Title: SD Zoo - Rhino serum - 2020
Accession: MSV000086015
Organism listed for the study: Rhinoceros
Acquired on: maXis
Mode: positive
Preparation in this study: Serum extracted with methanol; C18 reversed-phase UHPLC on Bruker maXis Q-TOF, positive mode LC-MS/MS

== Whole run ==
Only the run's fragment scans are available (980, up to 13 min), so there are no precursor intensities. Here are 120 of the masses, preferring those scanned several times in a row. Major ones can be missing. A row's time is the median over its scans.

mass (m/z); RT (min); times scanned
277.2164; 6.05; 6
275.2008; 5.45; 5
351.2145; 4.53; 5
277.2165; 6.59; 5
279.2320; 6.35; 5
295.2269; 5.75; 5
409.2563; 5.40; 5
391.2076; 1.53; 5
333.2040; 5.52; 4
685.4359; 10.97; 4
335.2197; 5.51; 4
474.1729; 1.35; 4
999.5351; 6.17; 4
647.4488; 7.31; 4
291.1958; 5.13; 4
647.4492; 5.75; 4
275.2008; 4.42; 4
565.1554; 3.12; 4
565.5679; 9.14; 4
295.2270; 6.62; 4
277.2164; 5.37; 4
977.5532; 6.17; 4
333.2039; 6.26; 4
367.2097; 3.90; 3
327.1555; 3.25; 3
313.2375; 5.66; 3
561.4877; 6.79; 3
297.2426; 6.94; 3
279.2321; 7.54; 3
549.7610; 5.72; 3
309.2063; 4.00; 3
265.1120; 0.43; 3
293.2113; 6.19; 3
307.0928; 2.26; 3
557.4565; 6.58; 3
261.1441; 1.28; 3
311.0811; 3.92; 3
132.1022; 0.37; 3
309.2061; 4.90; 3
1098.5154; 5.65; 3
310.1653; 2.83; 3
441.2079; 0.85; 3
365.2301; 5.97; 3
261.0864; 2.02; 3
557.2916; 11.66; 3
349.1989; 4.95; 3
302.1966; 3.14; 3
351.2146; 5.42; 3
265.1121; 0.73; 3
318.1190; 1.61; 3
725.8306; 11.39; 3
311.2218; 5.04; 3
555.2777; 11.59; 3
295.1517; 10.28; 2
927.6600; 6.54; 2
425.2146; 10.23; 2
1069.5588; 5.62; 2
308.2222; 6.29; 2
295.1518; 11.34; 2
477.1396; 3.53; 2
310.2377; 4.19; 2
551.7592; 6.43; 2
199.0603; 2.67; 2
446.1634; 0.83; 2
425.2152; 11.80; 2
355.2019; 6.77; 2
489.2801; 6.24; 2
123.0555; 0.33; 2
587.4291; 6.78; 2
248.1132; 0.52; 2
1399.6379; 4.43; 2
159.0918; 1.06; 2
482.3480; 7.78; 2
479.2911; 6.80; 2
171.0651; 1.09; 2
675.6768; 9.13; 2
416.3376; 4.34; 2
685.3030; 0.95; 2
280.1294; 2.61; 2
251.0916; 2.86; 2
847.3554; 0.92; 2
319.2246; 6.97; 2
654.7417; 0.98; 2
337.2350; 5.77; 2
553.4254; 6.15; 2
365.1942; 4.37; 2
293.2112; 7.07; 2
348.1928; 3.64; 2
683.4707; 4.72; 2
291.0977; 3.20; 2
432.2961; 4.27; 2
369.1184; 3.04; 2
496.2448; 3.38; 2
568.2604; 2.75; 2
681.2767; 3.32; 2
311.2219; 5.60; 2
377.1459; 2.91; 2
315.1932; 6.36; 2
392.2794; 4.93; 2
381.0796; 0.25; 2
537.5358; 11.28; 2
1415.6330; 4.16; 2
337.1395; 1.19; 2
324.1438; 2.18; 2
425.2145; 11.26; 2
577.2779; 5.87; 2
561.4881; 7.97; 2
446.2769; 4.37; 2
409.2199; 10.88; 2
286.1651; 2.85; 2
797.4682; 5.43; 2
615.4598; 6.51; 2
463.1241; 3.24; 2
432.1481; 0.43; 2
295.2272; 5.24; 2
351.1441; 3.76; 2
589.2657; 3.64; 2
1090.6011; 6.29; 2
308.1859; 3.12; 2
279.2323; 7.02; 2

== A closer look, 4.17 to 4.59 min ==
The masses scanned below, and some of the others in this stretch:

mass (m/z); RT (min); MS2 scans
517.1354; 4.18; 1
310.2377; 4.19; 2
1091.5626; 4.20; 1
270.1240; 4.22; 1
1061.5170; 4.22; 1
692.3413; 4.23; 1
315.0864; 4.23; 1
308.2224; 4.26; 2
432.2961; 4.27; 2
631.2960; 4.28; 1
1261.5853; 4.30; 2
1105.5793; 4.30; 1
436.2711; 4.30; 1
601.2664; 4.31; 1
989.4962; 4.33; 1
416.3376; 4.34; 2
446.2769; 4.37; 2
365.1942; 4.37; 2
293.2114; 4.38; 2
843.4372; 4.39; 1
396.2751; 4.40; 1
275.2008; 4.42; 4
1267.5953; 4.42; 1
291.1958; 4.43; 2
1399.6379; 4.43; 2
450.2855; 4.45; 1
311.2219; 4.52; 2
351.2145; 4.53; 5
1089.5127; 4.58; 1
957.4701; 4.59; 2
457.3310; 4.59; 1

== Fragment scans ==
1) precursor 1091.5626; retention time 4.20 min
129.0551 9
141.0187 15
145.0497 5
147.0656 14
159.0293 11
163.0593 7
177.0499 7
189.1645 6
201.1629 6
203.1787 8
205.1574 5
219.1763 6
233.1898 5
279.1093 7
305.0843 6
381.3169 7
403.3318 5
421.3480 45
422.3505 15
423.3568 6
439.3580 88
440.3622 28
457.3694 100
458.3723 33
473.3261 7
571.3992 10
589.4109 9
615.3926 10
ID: Ion C53H87O23+, likely [M+H]+ of C53H86O23; structure open.
Fragment ions: 615.3926 = C36H55O8+ | 473.3261 = C29H45O5+ | 457.3694 = C30H49O3+ | 439.3580 = C30H47O2+ | 421.3480 = C30H45O+ | 381.3169 = C27H41O+ | 233.1898 = C16H25O+ | 189.1645 = C14H21+ | 159.0293 = C6H7O5+ | 147.0656 = C6H11O4+ | 145.0497 = C6H9O4+ | 141.0187 = C6H5O4+ | 129.0551 = C6H9O3+
Possible structures for C53H86O23 [M+H]+ (probability): Kudzusaponin SA3, CC1OC(OC2C(OC3C(OC4CCC5(C)C(CCC6(C)C5CC=C5C7CC(C)(C)C(O)C(OC8OCC(O)C(O)C8O)C7(C)CCC56C)C4(C)CO)OC(C(=O)O)C(O)C3O)OC(CO)C(O)C2O)C(O)C(O)C1O: 0.16 | something else: 0.84

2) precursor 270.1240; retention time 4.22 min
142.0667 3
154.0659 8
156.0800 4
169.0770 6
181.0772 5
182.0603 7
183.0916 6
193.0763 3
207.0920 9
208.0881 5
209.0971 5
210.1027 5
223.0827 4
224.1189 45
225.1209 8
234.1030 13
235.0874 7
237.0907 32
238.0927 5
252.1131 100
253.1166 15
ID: Ion C15H16N3O2+, likely [M+H]+ of C15H15N3O2; structure open.
Fragment ions: 252.1131 = C15H14N3O+ loss of H2O | 237.0907 = C14H11N3O+• | 235.0874 = C15H11N2O+ loss of H2O + NH3 | 234.1030 = C15H12N3+ loss of 2 H2O | 224.1189 = C14H14N3+ loss of CH2O2 | 210.1027 = C13H12N3+ loss of C2H4O2 | 208.0881 = C13H10N3+ loss of C2H6O2 | 207.0920 = C14H11N2+ loss of CH5NO2 | 183.0916 = C12H11N2+ loss of C3H5NO2 | 182.0603 = C12H8NO+ loss of C3H8N2O | 181.0772 = C12H9N2+ loss of C3H7NO2 | 169.0770 = C11H9N2+ | 154.0659 = C11H8N+

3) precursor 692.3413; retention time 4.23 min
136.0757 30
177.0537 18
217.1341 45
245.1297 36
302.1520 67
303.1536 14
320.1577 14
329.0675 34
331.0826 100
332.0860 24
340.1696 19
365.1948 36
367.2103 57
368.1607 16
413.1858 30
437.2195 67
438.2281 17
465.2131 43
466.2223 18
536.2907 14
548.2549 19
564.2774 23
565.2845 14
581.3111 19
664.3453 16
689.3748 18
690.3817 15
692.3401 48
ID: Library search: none. Formula: undetermined. By mass alone: 136.0757 C8H10NO+.

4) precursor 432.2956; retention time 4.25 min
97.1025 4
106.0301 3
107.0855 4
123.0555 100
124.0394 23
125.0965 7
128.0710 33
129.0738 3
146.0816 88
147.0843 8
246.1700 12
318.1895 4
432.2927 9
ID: Tentative composition C22H42NO7+. This scan alone may not settle the call.
Fragment ions: 432.2927 = C22H42NO7+ (precursor) | 246.1700 = C12H24NO4+ | 146.0816 = C6H12NO3+ | 128.0710 = C6H10NO2+ | 125.0965 = C8H13O+ | 124.0394 = C6H6NO2+ | 107.0855 = C8H11+

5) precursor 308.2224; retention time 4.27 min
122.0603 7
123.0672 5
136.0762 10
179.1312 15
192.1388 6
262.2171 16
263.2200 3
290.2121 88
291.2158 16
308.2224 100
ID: Ion C18H30NO3+, likely [M+H]+ of C18H29NO3; structure open. Class: Pyridines and derivatives.
Fragment ions: 308.2224 = C18H30NO3+ (precursor) | 290.2121 = C18H28NO2+ loss of H2O | 262.2171 = C17H28NO+ loss of CH2O2 | 192.1388 = C12H18NO+ | 179.1312 = C11H17NO+• | 136.0762 = C8H10NO+ | 122.0603 = C7H8NO+

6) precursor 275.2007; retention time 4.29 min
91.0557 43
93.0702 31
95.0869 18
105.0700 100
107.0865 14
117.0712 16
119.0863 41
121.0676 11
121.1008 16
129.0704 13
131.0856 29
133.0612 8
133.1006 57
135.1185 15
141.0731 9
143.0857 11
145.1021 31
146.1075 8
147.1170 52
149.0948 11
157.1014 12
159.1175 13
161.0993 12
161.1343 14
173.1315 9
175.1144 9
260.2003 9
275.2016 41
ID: Composition C18H27O2+; not identified further. Class: Fatty Acyls.
Fragment ions: 275.2016 = C18H27O2+ (precursor) | 159.1175 = C12H15+ | 157.1014 = C12H13+ | 147.1170 = C11H15+ | 145.1021 = C11H13+ | 143.0857 = C11H11+ | 131.0856 = C10H11+ | 129.0704 = C10H9+ | 121.1008 = C9H13+ | 119.0863 = C9H11+ | 117.0712 = C9H9+ | 107.0865 = C8H11+ | 105.0700 = C8H9+ | 93.0702 = C7H9+

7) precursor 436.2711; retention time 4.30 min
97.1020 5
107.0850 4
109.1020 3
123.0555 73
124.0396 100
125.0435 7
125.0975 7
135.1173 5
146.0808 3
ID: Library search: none. Candidate ion formulas, none certain: C25H34N5O2+ 0.28. By mass alone: 135.1173 C10H15+, 124.0396 C6H6NO2+, 123.0555 C6H7N2O+.

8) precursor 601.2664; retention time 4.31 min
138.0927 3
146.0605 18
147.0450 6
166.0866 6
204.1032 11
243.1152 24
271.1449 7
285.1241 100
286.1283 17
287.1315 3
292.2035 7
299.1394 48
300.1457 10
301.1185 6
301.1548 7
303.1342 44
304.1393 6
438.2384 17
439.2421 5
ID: Tentative composition C33H37N4O7+. Class: Tetrapyrroles and derivatives.
Fragment ions: 303.1342 = C16H19N2O4+ | 301.1548 = C17H21N2O3+ | 301.1185 = C16H17N2O4+ | 299.1394 = C17H19N2O3+ | 292.2035 = C16H26N3O2+ | 285.1241 = C16H17N2O3+ | 271.1449 = C16H19N2O2+ | 204.1032 = C12H14NO2+ | 166.0866 = C9H12NO2+ | 147.0450 = C9H7O2+ | 146.0605 = C9H8NO+

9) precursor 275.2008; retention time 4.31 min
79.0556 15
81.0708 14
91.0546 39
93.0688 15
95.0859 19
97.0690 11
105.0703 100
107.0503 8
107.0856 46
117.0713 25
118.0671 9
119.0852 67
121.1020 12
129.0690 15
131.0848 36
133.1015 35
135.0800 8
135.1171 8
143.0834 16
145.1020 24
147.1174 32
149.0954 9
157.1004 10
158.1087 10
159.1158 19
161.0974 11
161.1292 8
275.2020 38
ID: Composition C18H27O2+; not identified further. Class: Fatty Acyls.
Fragment ions: 275.2020 = C18H27O2+ (precursor) | 161.0974 = C11H13O+ | 158.1087 = C12H14+• | 147.1174 = C11H15+ | 145.1020 = C11H13+ | 135.1171 = C10H15+ | 135.0800 = C9H11O+ | 133.1015 = C10H13+ | 121.1020 = C9H13+ | 119.0852 = C9H11+ | 107.0856 = C8H11+ | 107.0503 = C7H7O+ | 105.0703 = C8H9+ | 95.0859 = C7H11+ | 91.0546 = C7H7+ | 81.0708 = C6H9+

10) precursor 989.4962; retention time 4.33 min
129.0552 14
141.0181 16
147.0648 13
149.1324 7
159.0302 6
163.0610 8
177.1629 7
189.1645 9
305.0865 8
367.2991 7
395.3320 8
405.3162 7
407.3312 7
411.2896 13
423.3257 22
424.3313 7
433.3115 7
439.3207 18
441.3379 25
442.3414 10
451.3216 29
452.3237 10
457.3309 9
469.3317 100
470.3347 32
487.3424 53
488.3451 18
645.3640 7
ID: Ion C48H77O21+, likely [M+H]+ of C48H76O21; structure open.
Fragment ions: 645.3640 = C36H53O10+ | 487.3424 = C30H47O5+ | 469.3317 = C30H45O4+ | 451.3216 = C30H43O3+ | 441.3379 = C29H45O3+ | 439.3207 = C29H43O3+ | 433.3115 = C30H41O2+ | 423.3257 = C29H43O2+ | 411.2896 = C27H39O3+ | 407.3312 = C29H43O+ | 405.3162 = C29H41O+ | 395.3320 = C28H43O+ | 189.1645 = C14H21+ | 163.0610 = C6H11O5+ | 159.0302 = C6H7O5+ | 149.1324 = C11H17+ | 147.0648 = C6H11O4+ | 141.0181 = C6H5O4+ | 129.0552 = C6H9O3+

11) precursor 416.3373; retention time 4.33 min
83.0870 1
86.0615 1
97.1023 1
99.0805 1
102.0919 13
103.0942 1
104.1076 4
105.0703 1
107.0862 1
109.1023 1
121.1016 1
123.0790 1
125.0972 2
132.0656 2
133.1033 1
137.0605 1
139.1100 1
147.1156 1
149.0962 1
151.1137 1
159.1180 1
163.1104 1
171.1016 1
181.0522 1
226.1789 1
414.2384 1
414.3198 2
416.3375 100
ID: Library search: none. Candidate ion formulas, none certain: C23H46NO5+ 0.56. Assuming C23H46NO5+: fragments: 171.1016 C9H15O3+, 159.1180 C12H15+, 149.0962 C10H13O+, 137.0605 C8H9O2+, 132.0656 C5H10NO3+, 125.0972 C8H13O+, 121.1016 C9H13+, 109.1023 C8H13+, 107.0862 C8H11+, 105.0703 C8H9+, 104.1076 C5H14NO+, 102.0919 C5H12NO+, 99.0805 C6H11O+, 97.1023 C7H13+.

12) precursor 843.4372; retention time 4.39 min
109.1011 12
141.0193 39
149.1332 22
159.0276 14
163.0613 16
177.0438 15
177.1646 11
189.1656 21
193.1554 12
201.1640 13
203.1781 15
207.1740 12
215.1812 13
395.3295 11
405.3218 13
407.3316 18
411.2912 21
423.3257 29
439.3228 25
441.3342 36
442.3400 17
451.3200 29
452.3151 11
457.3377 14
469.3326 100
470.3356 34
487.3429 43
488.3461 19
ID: Ion C42H67O17+, likely [M+H]+ of C42H66O17; structure open.
Fragment ions: 487.3429 = C30H47O5+ | 469.3326 = C30H45O4+ | 452.3151 = C26H44O6+• | 439.3228 = C29H43O3+ | 423.3257 = C29H43O2+ | 411.2912 = C27H39O3+ | 407.3316 = C29H43O+ | 405.3218 = C22H45O6+ | 207.1740 = C14H23O+ | 201.1640 = C15H21+ | 177.1646 = C13H21+ | 163.0613 = C6H11O5+ | 149.1332 = C11H17+ | 141.0193 = C6H5O4+ | 109.1011 = C8H13+

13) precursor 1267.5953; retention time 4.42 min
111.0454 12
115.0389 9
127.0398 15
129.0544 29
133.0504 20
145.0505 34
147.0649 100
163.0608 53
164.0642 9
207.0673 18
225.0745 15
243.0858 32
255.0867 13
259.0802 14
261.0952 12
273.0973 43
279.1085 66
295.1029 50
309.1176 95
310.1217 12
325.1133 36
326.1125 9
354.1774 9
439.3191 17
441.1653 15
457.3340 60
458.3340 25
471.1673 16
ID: Composition C59H95O29+; not identified further. Class: Prenol lipids.
Fragment ions: 471.1673 = C25H27O9+ | 457.3340 = C29H45O4+ | 441.1653 = C35H21+ | 325.1133 = C12H21O10+ | 295.1029 = C11H19O9+ | 279.1085 = C11H19O8+ | 273.0973 = C12H17O7+ | 255.0867 = C12H15O6+ | 163.0608 = C6H11O5+ | 147.0649 = C6H11O4+ | 145.0505 = C6H9O4+ | 133.0504 = C5H9O4+ | 129.0544 = C6H9O3+ | 127.0398 = C6H7O3+ | 115.0389 = C5H7O3+

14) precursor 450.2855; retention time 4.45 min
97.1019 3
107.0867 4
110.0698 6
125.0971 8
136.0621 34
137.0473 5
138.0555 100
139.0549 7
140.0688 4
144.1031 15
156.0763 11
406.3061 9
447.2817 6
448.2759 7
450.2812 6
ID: Tentative composition C25H40NO6+.
Fragment ions: 450.2812 = C25H40NO6+ (precursor) | 144.1031 = C7H14NO2+ | 139.0549 = C11H7+ | 138.0555 = C7H8NO2+ | 125.0971 = C8H13O+
Possible structures for C25H39NO6 [M+H]+ (probability): C=CC(=O)CCC(CC(CC)OCCC)CC(CC)C(=O)OC(=O)C=CC1CCC(=O)N1: 0.16 | something else: 0.84

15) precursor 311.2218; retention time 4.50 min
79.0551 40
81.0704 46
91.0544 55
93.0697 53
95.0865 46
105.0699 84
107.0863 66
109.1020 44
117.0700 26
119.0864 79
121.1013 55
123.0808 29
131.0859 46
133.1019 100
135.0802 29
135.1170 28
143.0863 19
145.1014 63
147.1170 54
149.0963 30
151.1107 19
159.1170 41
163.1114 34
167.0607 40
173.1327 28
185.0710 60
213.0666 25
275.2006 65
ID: Composition C18H31O4+; not identified further.
Fragment ions: 275.2006 = C18H27O2+ loss of 2 H2O | 163.1114 = C11H15O+ | 159.1170 = C12H15+ | 149.0963 = C10H13O+ | 147.1170 = C11H15+ | 145.1014 = C11H13+ | 143.0863 = C11H11+ | 135.1170 = C10H15+ | 135.0802 = C9H11O+ | 133.1019 = C10H13+ | 131.0859 = C10H11+ | 123.0808 = C8H11O+ | 121.1013 = C9H13+ | 119.0864 = C9H11+ | 117.0700 = C9H9+ | 109.1020 = C8H13+ | 107.0863 = C8H11+ | 105.0699 = C8H9+ | 95.0865 = C7H11+ | 93.0697 = C7H9+ | 91.0544 = C7H7+ | 81.0704 = C6H9+ | 79.0551 = C6H7+

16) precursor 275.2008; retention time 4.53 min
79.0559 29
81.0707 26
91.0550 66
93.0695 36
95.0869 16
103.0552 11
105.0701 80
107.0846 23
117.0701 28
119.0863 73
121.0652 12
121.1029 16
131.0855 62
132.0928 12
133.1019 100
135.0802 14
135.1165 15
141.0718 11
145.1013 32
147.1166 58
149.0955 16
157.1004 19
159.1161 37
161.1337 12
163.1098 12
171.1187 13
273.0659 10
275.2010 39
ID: Composition C18H27O2+; not identified further. Class: Fatty Acyls. May be an in-source fragment.
Fragment ions: 275.2010 = C18H27O2+ (precursor) | 161.1337 = C12H17+ | 147.1166 = C11H15+ | 145.1013 = C11H13+ | 135.1165 = C10H15+ | 135.0802 = C9H11O+ | 133.1019 = C10H13+ | 132.0928 = C10H12+• | 131.0855 = C10H11+ | 121.0652 = C8H9O+ | 119.0863 = C9H11+ | 117.0701 = C9H9+ | 105.0701 = C8H9+ | 103.0552 = C8H7+ | 93.0695 = C7H9+ | 91.0550 = C7H7+ | 81.0707 = C6H9+

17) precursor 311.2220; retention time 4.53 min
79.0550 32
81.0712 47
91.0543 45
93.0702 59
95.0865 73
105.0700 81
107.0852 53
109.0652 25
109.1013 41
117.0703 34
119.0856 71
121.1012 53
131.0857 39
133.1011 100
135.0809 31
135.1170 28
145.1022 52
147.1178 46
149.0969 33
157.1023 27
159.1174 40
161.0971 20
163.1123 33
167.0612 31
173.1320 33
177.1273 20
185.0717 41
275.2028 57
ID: Composition C18H31O4+; not identified further. Class: Fatty Acyls.
Fragment ions: 177.1273 = C12H17O+ | 163.1123 = C11H15O+ | 161.0971 = C11H13O+ | 159.1174 = C12H15+ | 157.1023 = C12H13+ | 149.0969 = C10H13O+ | 147.1178 = C11H15+ | 145.1022 = C11H13+ | 135.1170 = C10H15+ | 135.0809 = C9H11O+ | 133.1011 = C10H13+ | 131.0857 = C10H11+ | 121.1012 = C9H13+ | 119.0856 = C9H11+ | 117.0703 = C9H9+ | 109.1013 = C8H13+ | 109.0652 = C7H9O+ | 107.0852 = C8H11+ | 105.0700 = C8H9+ | 95.0865 = C7H11+ | 93.0702 = C7H9+ | 91.0543 = C7H7+ | 79.0550 = C6H7+

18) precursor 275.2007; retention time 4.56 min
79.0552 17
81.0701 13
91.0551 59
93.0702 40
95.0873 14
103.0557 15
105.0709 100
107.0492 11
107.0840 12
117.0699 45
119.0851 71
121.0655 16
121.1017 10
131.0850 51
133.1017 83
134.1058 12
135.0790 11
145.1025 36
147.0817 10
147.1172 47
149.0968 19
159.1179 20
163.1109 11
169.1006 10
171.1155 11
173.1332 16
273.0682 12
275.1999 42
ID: Composition C18H27O2+; not identified further. Class: Fatty Acyls. May be an in-source fragment.
Fragment ions: 275.1999 = C18H27O2+ (precursor) | 173.1332 = C13H17+ | 159.1179 = C12H15+ | 149.0968 = C10H13O+ | 147.1172 = C11H15+ | 147.0817 = C10H11O+ | 145.1025 = C11H13+ | 133.1017 = C10H13+ | 131.0850 = C10H11+ | 121.1017 = C9H13+ | 121.0655 = C8H9O+ | 119.0851 = C9H11+ | 117.0699 = C9H9+ | 107.0492 = C7H7O+ | 105.0709 = C8H9+ | 93.0702 = C7H9+ | 91.0551 = C7H7+ | 81.0701 = C6H9+ | 79.0552 = C6H7+

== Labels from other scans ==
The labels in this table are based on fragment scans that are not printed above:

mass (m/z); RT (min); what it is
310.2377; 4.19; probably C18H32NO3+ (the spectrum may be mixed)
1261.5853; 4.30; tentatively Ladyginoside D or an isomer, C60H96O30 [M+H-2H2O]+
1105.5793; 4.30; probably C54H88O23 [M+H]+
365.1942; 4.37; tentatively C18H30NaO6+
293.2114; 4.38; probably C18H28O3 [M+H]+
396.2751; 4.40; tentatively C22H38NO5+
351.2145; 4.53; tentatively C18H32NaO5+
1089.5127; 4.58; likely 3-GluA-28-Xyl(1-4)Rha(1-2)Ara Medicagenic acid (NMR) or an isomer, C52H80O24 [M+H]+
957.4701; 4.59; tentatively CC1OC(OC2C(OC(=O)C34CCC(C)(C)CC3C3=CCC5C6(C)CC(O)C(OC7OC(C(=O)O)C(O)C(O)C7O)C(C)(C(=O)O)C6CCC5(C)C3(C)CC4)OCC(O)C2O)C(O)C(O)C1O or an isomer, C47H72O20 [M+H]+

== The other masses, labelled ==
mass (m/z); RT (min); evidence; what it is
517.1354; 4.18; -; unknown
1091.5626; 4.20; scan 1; probably C53H86O23 [M+H]+
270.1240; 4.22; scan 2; probably C15H15N3O2 [M+H]+
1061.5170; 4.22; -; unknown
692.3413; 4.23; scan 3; unknown
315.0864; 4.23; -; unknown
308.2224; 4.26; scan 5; probably C18H29NO3 [M+H]+
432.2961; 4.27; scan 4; tentatively C22H42NO7+
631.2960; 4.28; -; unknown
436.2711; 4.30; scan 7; unknown
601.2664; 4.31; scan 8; tentatively C33H37N4O7+
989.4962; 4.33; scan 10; probably C48H76O21 [M+H]+
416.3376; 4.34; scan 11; unknown
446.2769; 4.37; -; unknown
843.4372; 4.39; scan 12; probably C42H66O17 [M+H]+
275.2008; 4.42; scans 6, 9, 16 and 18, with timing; probably [M+H-H2O]+ of the molecule that gives 293.2114 (C18H28O3)
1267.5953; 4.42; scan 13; C59H95O29+
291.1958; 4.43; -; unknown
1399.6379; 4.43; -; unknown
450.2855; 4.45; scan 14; tentatively C25H40NO6+
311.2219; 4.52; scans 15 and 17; C18H31O4+
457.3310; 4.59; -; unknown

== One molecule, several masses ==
- At 4.38 min, 2 masses probably come from one molecule, C18H28O3: 293.2114 [M+H]+ and 275.2008 [M+H-H2O]+.